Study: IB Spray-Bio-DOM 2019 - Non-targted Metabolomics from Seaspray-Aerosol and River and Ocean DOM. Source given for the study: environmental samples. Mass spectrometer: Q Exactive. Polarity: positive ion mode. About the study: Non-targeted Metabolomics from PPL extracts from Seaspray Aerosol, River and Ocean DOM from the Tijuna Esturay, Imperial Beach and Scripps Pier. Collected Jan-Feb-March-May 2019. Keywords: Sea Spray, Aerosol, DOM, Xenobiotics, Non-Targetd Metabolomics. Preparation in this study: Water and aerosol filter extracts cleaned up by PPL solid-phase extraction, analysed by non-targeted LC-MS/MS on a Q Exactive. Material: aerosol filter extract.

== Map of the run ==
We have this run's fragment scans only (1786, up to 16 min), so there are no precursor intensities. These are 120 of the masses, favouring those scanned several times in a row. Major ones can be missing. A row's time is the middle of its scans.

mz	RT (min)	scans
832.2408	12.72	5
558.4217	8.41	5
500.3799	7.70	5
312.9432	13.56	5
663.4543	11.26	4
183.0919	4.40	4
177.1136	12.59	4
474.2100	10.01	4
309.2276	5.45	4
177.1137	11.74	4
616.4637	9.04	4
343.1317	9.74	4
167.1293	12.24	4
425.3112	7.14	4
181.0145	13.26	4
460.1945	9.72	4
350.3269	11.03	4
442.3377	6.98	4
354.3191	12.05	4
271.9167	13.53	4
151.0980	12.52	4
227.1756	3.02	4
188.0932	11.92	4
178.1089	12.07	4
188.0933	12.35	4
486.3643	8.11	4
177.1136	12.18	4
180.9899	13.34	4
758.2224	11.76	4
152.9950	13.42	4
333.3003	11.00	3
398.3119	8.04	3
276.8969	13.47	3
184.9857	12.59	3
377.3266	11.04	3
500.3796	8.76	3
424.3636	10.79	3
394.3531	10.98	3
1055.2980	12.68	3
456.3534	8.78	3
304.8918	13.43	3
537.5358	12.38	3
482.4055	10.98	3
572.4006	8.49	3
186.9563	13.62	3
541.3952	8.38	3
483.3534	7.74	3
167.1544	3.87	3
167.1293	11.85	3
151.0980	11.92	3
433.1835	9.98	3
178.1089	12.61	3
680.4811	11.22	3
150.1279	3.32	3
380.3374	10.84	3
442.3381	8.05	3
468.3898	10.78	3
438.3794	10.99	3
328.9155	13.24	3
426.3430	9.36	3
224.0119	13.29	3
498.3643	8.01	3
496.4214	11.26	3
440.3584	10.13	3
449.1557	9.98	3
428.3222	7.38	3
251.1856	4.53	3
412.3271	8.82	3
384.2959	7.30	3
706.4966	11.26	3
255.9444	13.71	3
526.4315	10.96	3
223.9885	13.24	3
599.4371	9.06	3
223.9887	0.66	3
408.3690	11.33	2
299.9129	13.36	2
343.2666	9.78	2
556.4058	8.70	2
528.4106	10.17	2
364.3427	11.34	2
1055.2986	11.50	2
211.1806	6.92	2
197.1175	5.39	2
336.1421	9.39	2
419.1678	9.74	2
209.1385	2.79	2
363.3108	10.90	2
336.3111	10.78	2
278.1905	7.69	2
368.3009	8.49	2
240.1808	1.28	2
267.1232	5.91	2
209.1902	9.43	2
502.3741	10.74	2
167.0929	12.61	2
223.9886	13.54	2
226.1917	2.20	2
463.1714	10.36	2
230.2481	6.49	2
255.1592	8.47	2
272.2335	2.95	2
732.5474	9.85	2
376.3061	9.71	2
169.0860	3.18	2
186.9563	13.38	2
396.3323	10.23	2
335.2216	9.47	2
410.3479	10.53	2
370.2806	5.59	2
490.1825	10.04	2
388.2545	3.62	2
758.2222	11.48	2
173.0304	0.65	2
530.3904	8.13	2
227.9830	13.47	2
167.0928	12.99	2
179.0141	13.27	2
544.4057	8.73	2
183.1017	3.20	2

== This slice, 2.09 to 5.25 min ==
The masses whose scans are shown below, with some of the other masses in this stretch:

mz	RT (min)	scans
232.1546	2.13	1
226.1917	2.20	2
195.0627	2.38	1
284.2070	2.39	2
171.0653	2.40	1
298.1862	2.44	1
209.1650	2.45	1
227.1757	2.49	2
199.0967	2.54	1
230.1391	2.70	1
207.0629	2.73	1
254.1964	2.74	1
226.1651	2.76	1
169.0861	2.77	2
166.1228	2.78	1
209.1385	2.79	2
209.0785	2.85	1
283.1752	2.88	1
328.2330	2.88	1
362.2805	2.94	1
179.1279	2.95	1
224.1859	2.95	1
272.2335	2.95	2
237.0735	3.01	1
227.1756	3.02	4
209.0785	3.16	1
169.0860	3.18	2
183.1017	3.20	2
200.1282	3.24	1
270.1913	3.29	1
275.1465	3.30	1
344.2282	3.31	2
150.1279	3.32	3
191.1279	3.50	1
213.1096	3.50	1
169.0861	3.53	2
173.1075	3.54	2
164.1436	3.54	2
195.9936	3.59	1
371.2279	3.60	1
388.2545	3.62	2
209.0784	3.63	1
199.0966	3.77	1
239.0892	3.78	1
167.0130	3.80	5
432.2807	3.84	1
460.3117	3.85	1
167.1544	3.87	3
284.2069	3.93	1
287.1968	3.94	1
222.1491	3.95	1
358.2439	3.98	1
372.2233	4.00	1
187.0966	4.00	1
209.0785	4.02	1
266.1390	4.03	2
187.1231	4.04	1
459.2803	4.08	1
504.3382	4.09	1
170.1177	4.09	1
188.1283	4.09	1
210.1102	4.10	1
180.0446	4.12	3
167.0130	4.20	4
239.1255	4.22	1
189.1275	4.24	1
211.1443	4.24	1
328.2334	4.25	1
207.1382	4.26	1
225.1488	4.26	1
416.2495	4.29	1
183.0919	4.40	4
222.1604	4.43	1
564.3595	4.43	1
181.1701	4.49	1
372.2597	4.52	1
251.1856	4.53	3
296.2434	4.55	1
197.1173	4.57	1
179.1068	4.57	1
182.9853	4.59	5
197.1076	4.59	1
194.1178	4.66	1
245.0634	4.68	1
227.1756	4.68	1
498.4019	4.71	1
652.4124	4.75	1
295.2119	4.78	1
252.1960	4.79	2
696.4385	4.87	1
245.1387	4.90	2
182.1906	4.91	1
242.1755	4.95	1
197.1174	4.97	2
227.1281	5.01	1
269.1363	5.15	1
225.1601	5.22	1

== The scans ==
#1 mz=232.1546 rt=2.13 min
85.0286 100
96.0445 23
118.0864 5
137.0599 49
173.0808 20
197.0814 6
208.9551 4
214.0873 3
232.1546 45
Mass differences fit C3H9N to 173.0808. Composition C11H22NO4+; not identified further. A better scan would help confirm this. Estimated probability 0.98.

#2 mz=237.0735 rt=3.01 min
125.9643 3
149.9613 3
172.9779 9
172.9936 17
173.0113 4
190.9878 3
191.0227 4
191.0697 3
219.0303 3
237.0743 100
Best ion formula, uncertain: C10H14NaO5+. This ion alone may not settle the call.

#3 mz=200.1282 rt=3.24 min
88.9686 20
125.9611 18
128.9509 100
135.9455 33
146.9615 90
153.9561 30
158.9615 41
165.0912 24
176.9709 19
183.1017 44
Reads as inorganic or metal-containing ion. Estimated probability 0.80.

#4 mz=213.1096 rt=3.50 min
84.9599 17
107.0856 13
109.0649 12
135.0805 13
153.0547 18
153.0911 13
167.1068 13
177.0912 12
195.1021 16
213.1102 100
Composition C9H18NaO4+; not identified further. This ion alone may not settle the call.

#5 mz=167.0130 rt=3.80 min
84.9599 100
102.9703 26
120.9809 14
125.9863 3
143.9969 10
Reads as inorganic or metal-containing ion. Estimated probability 0.80.

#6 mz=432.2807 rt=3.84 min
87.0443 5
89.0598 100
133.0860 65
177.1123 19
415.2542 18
Mass differences fit NH3 to 415.2542. Assigned product ions: 177.1123 C8H17O4+, 133.0860 C6H13O3+, 89.0598 C4H9O2+. Likely Nonaethylene glycol, OCCOCCOCCOCCOCCOCCOCCOCCOCCO (C18H38O10, [M+NH4]+). Estimated probability 0.72.
Ranked candidates for C18H38O10 [M+NH4]+:
  Nonaethylene glycol, OCCOCCOCCOCCOCCOCCOCCOCCOCCO 72%
  something else 28%

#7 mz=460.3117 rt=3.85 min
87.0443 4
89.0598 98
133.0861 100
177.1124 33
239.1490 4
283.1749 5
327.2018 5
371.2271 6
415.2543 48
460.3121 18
Mass differences fit C2H7N to 415.2543. Peaks explained: 415.2543 C18H39O10+, 133.0861 C6H13O3+, 89.0598 C4H9O2+. Tentatively PEG-10EO, CCOCCOCCOCCOCCOCCOCCOCCOCCOCCO (C20H42O10, [M+NH4]+). Estimated probability 0.55.
Ranked candidates for C20H42O10 [M+NH4]+:
  PEG-10EO, CCOCCOCCOCCOCCOCCOCCOCCOCCOCCO 55%
  something else 45%

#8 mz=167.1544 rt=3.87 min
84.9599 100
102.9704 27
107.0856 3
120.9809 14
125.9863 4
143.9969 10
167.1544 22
Best ion formula, uncertain: C10H19N2+. This ion alone may not settle the call. Some main peaks are unassigned, so the spectrum may be mixed.

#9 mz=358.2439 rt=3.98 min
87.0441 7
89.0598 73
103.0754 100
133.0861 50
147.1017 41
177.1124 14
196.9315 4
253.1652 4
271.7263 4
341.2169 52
Mass differences fit NH3 to 341.2169. Fragments: 341.2169 C15H33O8+, 133.0861 C6H13O3+, 103.0754 C5H11O2+, 89.0598 C4H9O2+. Likely COCCOCCOCCOCCOCCOCCOCCO (C15H32O8, [M+NH4]+). Estimated probability 0.76.
Ranked candidates for C15H32O8 [M+NH4]+:
  COCCOCCOCCOCCOCCOCCOCCO 76%
  something else 24%

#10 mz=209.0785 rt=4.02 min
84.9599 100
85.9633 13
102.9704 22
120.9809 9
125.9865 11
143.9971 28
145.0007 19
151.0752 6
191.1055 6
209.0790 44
Composition C9H14NaO4+; not identified further. This ion alone may not settle the call. Some main peaks are unassigned, so the spectrum may be mixed.

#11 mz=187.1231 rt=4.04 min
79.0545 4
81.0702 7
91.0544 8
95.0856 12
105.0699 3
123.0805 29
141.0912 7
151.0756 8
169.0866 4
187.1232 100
Best ion formula, uncertain: C12H15N2+. The call may need more than this one scan.

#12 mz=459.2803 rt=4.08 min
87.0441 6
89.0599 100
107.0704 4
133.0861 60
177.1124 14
Fragments: 177.1124 C8H17O4+, 133.0861 C6H13O3+, 89.0599 C4H9O2+. Likely decaethylene glycol, OCCOCCOCCOCCOCCOCCOCCOCCOCCOCCO (C20H42O11, [M+H]+). Estimated probability 0.80.
Ranked candidates for C20H42O11 [M+H]+:
  decaethylene glycol, OCCOCCOCCOCCOCCOCCOCCOCCOCCOCCO 80%
  something else 20%

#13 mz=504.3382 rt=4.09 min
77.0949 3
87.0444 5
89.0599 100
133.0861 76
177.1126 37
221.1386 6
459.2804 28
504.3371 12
Mass differences fit C2H7N to 459.2804. Tentatively CCOCCOCCOCCOCCOCCOCCOCCOCCOCCOCCO (C22H46O11, [M+NH4]+). Estimated probability 0.64. Class: Organooxygen compounds.
Ranked candidates for C22H46O11 [M+NH4]+:
  CCOCCOCCOCCOCCOCCOCCOCCOCCOCCOCCO 64%
  OCCOCCOCCOCCOCCCCOCCOCCOCCOCCOCCO 3%
  something else 33%

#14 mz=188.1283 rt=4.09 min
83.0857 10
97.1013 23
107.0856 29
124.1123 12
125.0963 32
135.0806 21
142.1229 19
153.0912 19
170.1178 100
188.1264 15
Mass differences fit H2O to 170.1178, H2O + NH3 to 153.0912, CH2O2 to 142.1229, CH2O2 + H2O to 124.1123. Fragment formulas: 170.1178 C9H16NO2+, 125.0963 C8H13O+, 107.0856 C8H11+. Tentatively 9-amino-9-oxononanoic acid, NC(=O)CCCCCCCC(=O)O (C9H17NO3, [M+H]+). Estimated probability 0.53. Class: Fatty Acyls.
Ranked candidates for C9H17NO3 [M+H]+:
  9-amino-9-oxononanoic acid, NC(=O)CCCCCCCC(=O)O 53%
  8-amino-7-oxononanoic acid, CC(N)C(=O)CCCCCC(=O)O 7%
  8-amino-2-methyl-8-oxooctanoic acid, CC(CCCCCC(N)=O)C(=O)O 5%
  something else 35%

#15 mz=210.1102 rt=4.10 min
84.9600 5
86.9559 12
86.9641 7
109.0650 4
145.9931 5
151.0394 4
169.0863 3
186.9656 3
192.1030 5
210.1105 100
Comes out with scan 14, and together they fit one molecule, C9H17NO3, as [M+H]+ there and [M+Na]+ here. So this ion is probably C9H17NNaO3+.

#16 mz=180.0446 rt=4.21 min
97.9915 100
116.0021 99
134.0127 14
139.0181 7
Likely calcium adduct ion: CaC6H10N3O+. Estimated probability 0.90.

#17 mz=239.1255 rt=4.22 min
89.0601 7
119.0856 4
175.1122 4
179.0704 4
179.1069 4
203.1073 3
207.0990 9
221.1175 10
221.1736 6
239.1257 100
Mass differences fit CH4O to 207.0990. C11H20NaO4+; most likely C11H20O4 as [M+Na]+. No structure assigned. A better scan would help confirm this. Estimated probability 0.81.

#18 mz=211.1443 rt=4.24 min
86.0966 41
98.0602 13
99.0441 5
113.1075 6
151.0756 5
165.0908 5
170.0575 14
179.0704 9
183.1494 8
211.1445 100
Mass differences fit CO to 183.1494. Fragments: 183.1494 C10H19N2O+, 113.1075 C6H13N2+, 98.0602 C5H8NO+, 86.0966 C5H12N+. Best ion formula, uncertain: C11H19N2O2+. Estimated probability 0.89.

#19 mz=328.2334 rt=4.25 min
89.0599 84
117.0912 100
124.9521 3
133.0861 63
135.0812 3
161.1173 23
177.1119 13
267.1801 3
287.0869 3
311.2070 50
Mass differences fit NH3 to 311.2070. Assigned product ions: 133.0861 C6H13O3+, 117.0912 C6H13O2+, 89.0599 C4H9O2+. Likely CCOCCOCCOCCOCCOCCOCCO (C14H30O7, [M+NH4]+). Estimated probability 0.73.
Ranked candidates for C14H30O7 [M+NH4]+:
  CCOCCOCCOCCOCCOCCOCCO 73%
  something else 27%

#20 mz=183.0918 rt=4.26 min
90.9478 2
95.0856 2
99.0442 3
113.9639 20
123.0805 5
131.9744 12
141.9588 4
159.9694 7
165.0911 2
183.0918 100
Small ions: 95.0856 C7H11+.

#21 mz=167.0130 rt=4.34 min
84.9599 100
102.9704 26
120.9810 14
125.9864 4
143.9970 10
Reads as inorganic or metal-containing ion. Estimated probability 0.80.

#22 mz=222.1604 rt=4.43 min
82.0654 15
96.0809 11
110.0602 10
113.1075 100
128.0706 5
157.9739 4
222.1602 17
C12H20N3O+; most likely C12H19N3O as [M+H]+. No structure assigned. Estimated probability 0.72.
Ranked candidates for C12H19N3O [M+H]+:
  CC(CCC#N)c1nc(CC(C)(C)C)no1 13%
  4-[3-(3-methylbutyl)-1,2,4-oxadiazol-5-yl]pentanenitrile, CC(C)CCc1noc(C(C)CCC#N)n1 9%
  something else 78%

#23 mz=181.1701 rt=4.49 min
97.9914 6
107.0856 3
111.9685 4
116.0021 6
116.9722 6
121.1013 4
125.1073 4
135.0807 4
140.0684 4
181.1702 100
Mass differences fit C4H8 to 125.1073. Best ion formula, uncertain: C11H21N2+. A better scan would help confirm this.

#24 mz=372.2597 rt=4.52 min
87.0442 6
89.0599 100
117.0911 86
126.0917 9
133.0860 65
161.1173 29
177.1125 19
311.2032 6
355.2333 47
Mass differences fit NH3 to 355.2333. Peaks explained: 117.0911 C6H13O2+, 89.0599 C4H9O2+. Likely CCOCCOCCOCCOCCOCCOCCOCCO (C16H34O8, [M+NH4]+). Estimated probability 0.71. Class: Organooxygen compounds.
Ranked candidates for C16H34O8 [M+NH4]+:
  CCOCCOCCOCCOCCOCCOCCOCCO 71%
  something else 29%

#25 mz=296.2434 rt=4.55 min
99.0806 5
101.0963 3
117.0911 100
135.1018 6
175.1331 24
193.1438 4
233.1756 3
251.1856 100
Mass differences fit C2H7N to 251.1856. Assigned ions: 251.1856 C12H27O5+, 135.1018 C6H15O3+, 117.0911 C6H13O2+, 99.0806 C6H11O+. Tentatively CCOCC(C)OCC(C)OCC(C)OCC(C)O (C14H30O5, [M+NH4]+). Estimated probability 0.62. Class: Organooxygen compounds.
Ranked candidates for C14H30O5 [M+NH4]+:
  CCOCC(C)OCC(C)OCC(C)OCC(C)O 62%
  2-[2-[2-(2-ethoxypropoxy)propoxy]propoxy]propan-1-ol, CCOC(C)COC(C)COC(C)COC(C)CO 6%
  something else 32%

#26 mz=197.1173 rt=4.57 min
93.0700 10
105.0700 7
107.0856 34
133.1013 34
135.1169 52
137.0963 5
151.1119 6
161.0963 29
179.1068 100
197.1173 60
Fragments: 179.1068 C11H15O2+, 135.1169 C10H15+. [M+H]+ of Loliolide (C11H16O3); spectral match. CC1(C)CC(O)CC2(C)OC(=O)C=C12

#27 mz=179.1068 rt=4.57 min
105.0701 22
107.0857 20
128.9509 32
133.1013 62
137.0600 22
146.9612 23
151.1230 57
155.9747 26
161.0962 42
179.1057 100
Appears at about the same time as scan 26, and together they fit one molecule, C11H16O3, as [M+H]+ there and [M+H-H2O]+ here. The ion is then C11H15O2+.
Ranked candidates for C11H14O2 [M+H]+:
  5-phenylvaleric acid, O=C(O)CCCCc1ccccc1 10%
  CC12CCC(=O)C=C1CCCC2=O 7%
  something else 83%

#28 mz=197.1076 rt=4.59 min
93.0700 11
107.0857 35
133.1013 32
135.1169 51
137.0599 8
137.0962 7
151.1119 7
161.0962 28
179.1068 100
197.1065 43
Small ions: 135.1169 C10H15+, 133.1013 C10H13+, 107.0857 C8H11+, 93.0700 C7H9+.

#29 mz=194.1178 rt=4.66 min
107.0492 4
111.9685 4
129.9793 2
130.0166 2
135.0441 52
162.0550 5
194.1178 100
Mass differences fit C3H9N to 135.0441. Composition C11H16NO2+; not identified further. A better scan would help confirm this. Estimated probability 0.98.

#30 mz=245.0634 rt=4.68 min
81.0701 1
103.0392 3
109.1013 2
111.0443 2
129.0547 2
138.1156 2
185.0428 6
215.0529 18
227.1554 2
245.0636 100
Mass differences fit CH2O to 215.0529, C2H4O2 to 185.0428. Assigned ions: 215.0529 C7H12NaO6+, 185.0428 C6H10NaO5+, 111.0443 C6H7O2+, 103.0392 C4H7O3+. Best ion formula, uncertain: C8H14NaO7+. Estimated probability 0.74.

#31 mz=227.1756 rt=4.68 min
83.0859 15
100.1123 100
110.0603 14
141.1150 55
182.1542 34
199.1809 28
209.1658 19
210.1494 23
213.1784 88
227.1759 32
Mass differences fit NH3 to 210.1494, H2O to 209.1658, CO to 199.1809, CH3NO to 182.1542. Assigned product ions: 210.1494 C12H20NO2+, 199.1809 C11H23N2O+, 182.1542 C11H20NO+, 100.1123 C6H14N+. Tentatively 1,8-diazacyclotetradecane-2,7-dione, O=C1CCCCC(=O)NCCCCCCN1 (C12H22N2O2, [M+H]+). Estimated probability 0.56.
Ranked candidates for C12H22N2O2 [M+H]+:
  1,8-diazacyclotetradecane-2,7-dione, O=C1CCCCC(=O)NCCCCCCN1 56%
  something else 44%

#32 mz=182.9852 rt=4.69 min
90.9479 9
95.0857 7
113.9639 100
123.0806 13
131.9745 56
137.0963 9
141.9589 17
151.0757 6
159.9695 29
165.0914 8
Reads as inorganic or metal-containing ion. A better scan would help confirm this. Estimated probability 0.78.

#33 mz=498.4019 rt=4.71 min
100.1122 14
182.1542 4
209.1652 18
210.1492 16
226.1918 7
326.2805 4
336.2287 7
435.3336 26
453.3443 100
Mass differences fit C2H7N to 453.3443. Best ion formula, uncertain: C25H56NO8+. The call may need more than this one scan.

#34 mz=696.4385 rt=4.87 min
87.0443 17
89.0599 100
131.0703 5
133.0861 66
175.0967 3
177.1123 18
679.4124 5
Likely HO-PEG15-OH, OCCOCCOCCOCCOCCOCCOCCOCCOCCOCCOCCOCCOCCOCCOCCO (C30H62O16, [M+NH4]+). Estimated probability 0.89.
Ranked candidates for C30H62O16 [M+NH4]+:
  HO-PEG15-OH, OCCOCCOCCOCCOCCOCCOCCOCCOCCOCCOCCOCCOCCOCCOCCO 89%
  something else 11%

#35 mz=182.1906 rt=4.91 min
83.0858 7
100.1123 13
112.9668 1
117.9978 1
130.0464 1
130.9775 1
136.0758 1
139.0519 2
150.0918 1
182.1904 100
Composition C12H24N+; not identified further. A better scan would help confirm this. Estimated probability 0.98.

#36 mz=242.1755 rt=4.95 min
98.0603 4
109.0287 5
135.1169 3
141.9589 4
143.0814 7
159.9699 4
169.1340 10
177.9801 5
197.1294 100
Composition C13H24NO3+; not identified further. A better scan would help confirm this. Some main peaks are unassigned, so the spectrum may be mixed.

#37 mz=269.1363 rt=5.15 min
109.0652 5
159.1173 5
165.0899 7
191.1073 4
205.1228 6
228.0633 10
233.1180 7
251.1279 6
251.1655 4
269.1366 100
Best ion formula, uncertain: C12H22NaO5+. This ion alone may not settle the call. Estimated probability 0.50.

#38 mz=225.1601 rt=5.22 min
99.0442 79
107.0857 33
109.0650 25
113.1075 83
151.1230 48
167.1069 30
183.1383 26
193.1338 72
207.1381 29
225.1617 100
Mass differences fit CH4O to 193.1338. Small ions: 167.1069 C10H15O2+, 151.1230 C9H15N2+, 113.1075 C6H13N2+, 107.0857 C8H11+, 99.0442 C5H7O2+. Ranked ion formulas (unconfirmed): C12H21N2O2+ 0.29.

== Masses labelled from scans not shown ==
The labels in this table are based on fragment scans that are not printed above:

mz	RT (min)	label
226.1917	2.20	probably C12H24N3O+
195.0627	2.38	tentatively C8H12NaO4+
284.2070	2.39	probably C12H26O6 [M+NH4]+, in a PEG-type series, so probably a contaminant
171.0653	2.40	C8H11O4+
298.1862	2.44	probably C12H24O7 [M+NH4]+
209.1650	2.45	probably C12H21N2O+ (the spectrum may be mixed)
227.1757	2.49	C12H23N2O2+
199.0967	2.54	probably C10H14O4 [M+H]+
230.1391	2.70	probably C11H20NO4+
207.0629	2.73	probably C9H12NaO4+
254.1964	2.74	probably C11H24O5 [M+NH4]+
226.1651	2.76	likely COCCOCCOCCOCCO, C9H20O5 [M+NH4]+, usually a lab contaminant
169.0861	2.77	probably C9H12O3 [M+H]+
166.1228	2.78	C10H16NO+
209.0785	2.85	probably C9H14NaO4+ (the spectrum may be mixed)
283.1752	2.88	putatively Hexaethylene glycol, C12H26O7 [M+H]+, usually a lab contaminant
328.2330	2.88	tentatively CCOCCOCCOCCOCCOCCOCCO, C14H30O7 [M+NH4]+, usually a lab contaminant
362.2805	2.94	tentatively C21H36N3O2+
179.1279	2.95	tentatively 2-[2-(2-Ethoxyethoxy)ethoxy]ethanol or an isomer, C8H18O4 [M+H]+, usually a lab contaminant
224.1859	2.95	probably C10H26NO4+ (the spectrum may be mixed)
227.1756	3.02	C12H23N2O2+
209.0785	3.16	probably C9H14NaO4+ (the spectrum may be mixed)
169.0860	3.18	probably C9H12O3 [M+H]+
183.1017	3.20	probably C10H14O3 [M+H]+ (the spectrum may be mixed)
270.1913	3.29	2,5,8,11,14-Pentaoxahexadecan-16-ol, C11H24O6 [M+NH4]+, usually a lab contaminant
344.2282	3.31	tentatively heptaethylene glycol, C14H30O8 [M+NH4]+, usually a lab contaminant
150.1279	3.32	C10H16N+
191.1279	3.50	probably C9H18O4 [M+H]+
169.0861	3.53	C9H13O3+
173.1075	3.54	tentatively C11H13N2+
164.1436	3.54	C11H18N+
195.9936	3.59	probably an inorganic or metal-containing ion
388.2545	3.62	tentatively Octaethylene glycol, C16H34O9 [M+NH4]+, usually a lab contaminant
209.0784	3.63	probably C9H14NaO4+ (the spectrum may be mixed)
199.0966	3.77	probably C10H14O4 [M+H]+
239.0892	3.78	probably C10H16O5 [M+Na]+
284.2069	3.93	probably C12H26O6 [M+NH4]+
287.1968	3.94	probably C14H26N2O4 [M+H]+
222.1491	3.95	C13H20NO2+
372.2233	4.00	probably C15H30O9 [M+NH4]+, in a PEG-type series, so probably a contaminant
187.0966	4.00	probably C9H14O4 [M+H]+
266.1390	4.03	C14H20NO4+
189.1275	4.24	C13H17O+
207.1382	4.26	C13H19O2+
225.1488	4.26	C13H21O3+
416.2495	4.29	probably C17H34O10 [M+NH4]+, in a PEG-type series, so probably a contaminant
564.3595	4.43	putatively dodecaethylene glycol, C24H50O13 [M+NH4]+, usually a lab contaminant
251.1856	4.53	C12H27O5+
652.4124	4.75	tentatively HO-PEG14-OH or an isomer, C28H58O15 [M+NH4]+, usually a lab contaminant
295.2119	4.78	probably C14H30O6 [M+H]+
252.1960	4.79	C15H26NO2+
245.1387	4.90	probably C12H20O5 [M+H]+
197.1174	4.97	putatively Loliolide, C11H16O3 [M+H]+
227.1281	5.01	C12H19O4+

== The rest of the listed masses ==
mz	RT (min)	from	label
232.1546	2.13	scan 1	probably C11H22NO4+
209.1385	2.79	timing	probably [M+H]+ of the molecule that gives 226.1651 (likely COCCOCCOCCOCCO), usually a lab contaminant
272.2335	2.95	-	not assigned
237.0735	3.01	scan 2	tentatively C10H14NaO5+
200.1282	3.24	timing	probably [M+NH4]+ of the molecule that gives 183.1017 (C10H14O3)
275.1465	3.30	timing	probably [M+Na]+ of the molecule that gives 270.1913 (2,5,8,11,14-Pentaoxahexadecan-16-ol), usually a lab contaminant
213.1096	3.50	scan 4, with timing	probably [M+Na]+ of the molecule that gives 191.1279 (C9H18O4)
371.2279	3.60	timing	probably [M+H]+ of the molecule that gives 388.2545 (tentatively Octaethylene glycol), usually a lab contaminant
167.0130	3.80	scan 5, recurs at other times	probably an inorganic or metal-containing ion (perhaps background, or a peak's tail)
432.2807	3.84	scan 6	likely Nonaethylene glycol, C18H38O10 [M+NH4]+, usually a lab contaminant
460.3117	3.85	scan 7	tentatively PEG-10EO, C20H42O10 [M+NH4]+, usually a lab contaminant
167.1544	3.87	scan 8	tentatively C10H19N2+ (the spectrum may be mixed)
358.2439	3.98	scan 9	likely COCCOCCOCCOCCOCCOCCOCCO, C15H32O8 [M+NH4]+, usually a lab contaminant
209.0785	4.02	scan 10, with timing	probably [M+Na]+ of the molecule that gives 187.0966 (C9H14O4)
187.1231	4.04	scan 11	tentatively C12H15N2+
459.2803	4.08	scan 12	likely decaethylene glycol, C20H42O11 [M+H]+, usually a lab contaminant
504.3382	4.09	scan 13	tentatively CCOCCOCCOCCOCCOCCOCCOCCOCCOCCOCCO, C22H46O11 [M+NH4]+, usually a lab contaminant
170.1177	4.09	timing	probably [M+H-H2O]+ of the molecule that gives 188.1283 (tentatively 9-amino-9-oxononanoic acid)
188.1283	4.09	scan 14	tentatively 9-amino-9-oxononanoic acid, C9H17NO3 [M+H]+
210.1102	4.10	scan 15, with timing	probably [M+Na]+ of the molecule that gives 188.1283 (tentatively 9-amino-9-oxononanoic acid)
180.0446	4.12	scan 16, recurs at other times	probably a calcium adduct ion (perhaps background, or a peak's tail)
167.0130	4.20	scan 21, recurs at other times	probably an inorganic or metal-containing ion (perhaps background, or a peak's tail)
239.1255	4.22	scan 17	probably C11H20O4 [M+Na]+
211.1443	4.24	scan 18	tentatively C11H19N2O2+
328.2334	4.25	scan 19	likely CCOCCOCCOCCOCCOCCOCCO, C14H30O7 [M+NH4]+, usually a lab contaminant
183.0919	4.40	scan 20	not assigned
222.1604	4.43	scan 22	probably C12H19N3O [M+H]+
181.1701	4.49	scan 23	tentatively C11H21N2+
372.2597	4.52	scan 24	likely CCOCCOCCOCCOCCOCCOCCOCCO, C16H34O8 [M+NH4]+, usually a lab contaminant
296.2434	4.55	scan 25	tentatively CCOCC(C)OCC(C)OCC(C)OCC(C)O, C14H30O5 [M+NH4]+, usually a lab contaminant
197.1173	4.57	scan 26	putatively Loliolide, C11H16O3 [M+H]+
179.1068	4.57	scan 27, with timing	probably [M+H-H2O]+ of the molecule that gives 197.1173 (putatively Loliolide)
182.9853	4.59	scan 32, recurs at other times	probably an inorganic or metal-containing ion (perhaps background, or a peak's tail)
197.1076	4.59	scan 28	not assigned
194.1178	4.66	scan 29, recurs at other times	probably C11H16NO2+ (perhaps background, or a peak's tail)
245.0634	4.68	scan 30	tentatively C8H14NaO7+
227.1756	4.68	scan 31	tentatively 1,8-diazacyclotetradecane-2,7-dione, C12H22N2O2 [M+H]+, usually a lab contaminant
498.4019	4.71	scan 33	tentatively C25H56NO8+
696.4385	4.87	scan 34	likely HO-PEG15-OH, C30H62O16 [M+NH4]+, usually a lab contaminant
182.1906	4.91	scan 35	probably C12H24N+
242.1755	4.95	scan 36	probably C13H24NO3+ (the spectrum may be mixed)
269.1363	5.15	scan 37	tentatively C12H22NaO5+
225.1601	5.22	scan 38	not assigned

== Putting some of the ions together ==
- At 2.76 min, 2 masses probably come from one molecule, likely COCCOCCOCCOCCO (C9H20O5), usually a lab contaminant: 226.1651 [M+NH4]+ and 209.1385 [M+H]+.
- At 3.20 min, 2 masses probably come from one molecule, C10H14O3: 183.1017 [M+H]+ and 200.1282 [M+NH4]+.
- At 3.29 min, 2 masses probably come from one molecule, 2,5,8,11,14-Pentaoxahexadecan-16-ol (C11H24O6), usually a lab contaminant: 270.1913 [M+NH4]+ and 275.1465 [M+Na]+.
- At 3.50 min, 2 masses probably come from one molecule, C9H18O4: 191.1279 [M+H]+ and 213.1096 [M+Na]+.
- At 3.62 min, 2 masses probably come from one molecule, tentatively Octaethylene glycol (C16H34O9), usually a lab contaminant: 388.2545 [M+NH4]+ and 371.2279 [M+H]+.
- At 4.00 min, 2 masses probably come from one molecule, C9H14O4: 187.0966 [M+H]+ and 209.0785 [M+Na]+.
- At 4.09 min, 3 masses probably come from one molecule, tentatively 9-amino-9-oxononanoic acid (C9H17NO3): 188.1283 [M+H]+, 210.1102 [M+Na]+ and 170.1177 [M+H-H2O]+.
- At 4.57 min, 2 masses probably come from one molecule, putatively Loliolide (C11H16O3): 197.1173 [M+H]+ and 179.1068 [M+H-H2O]+.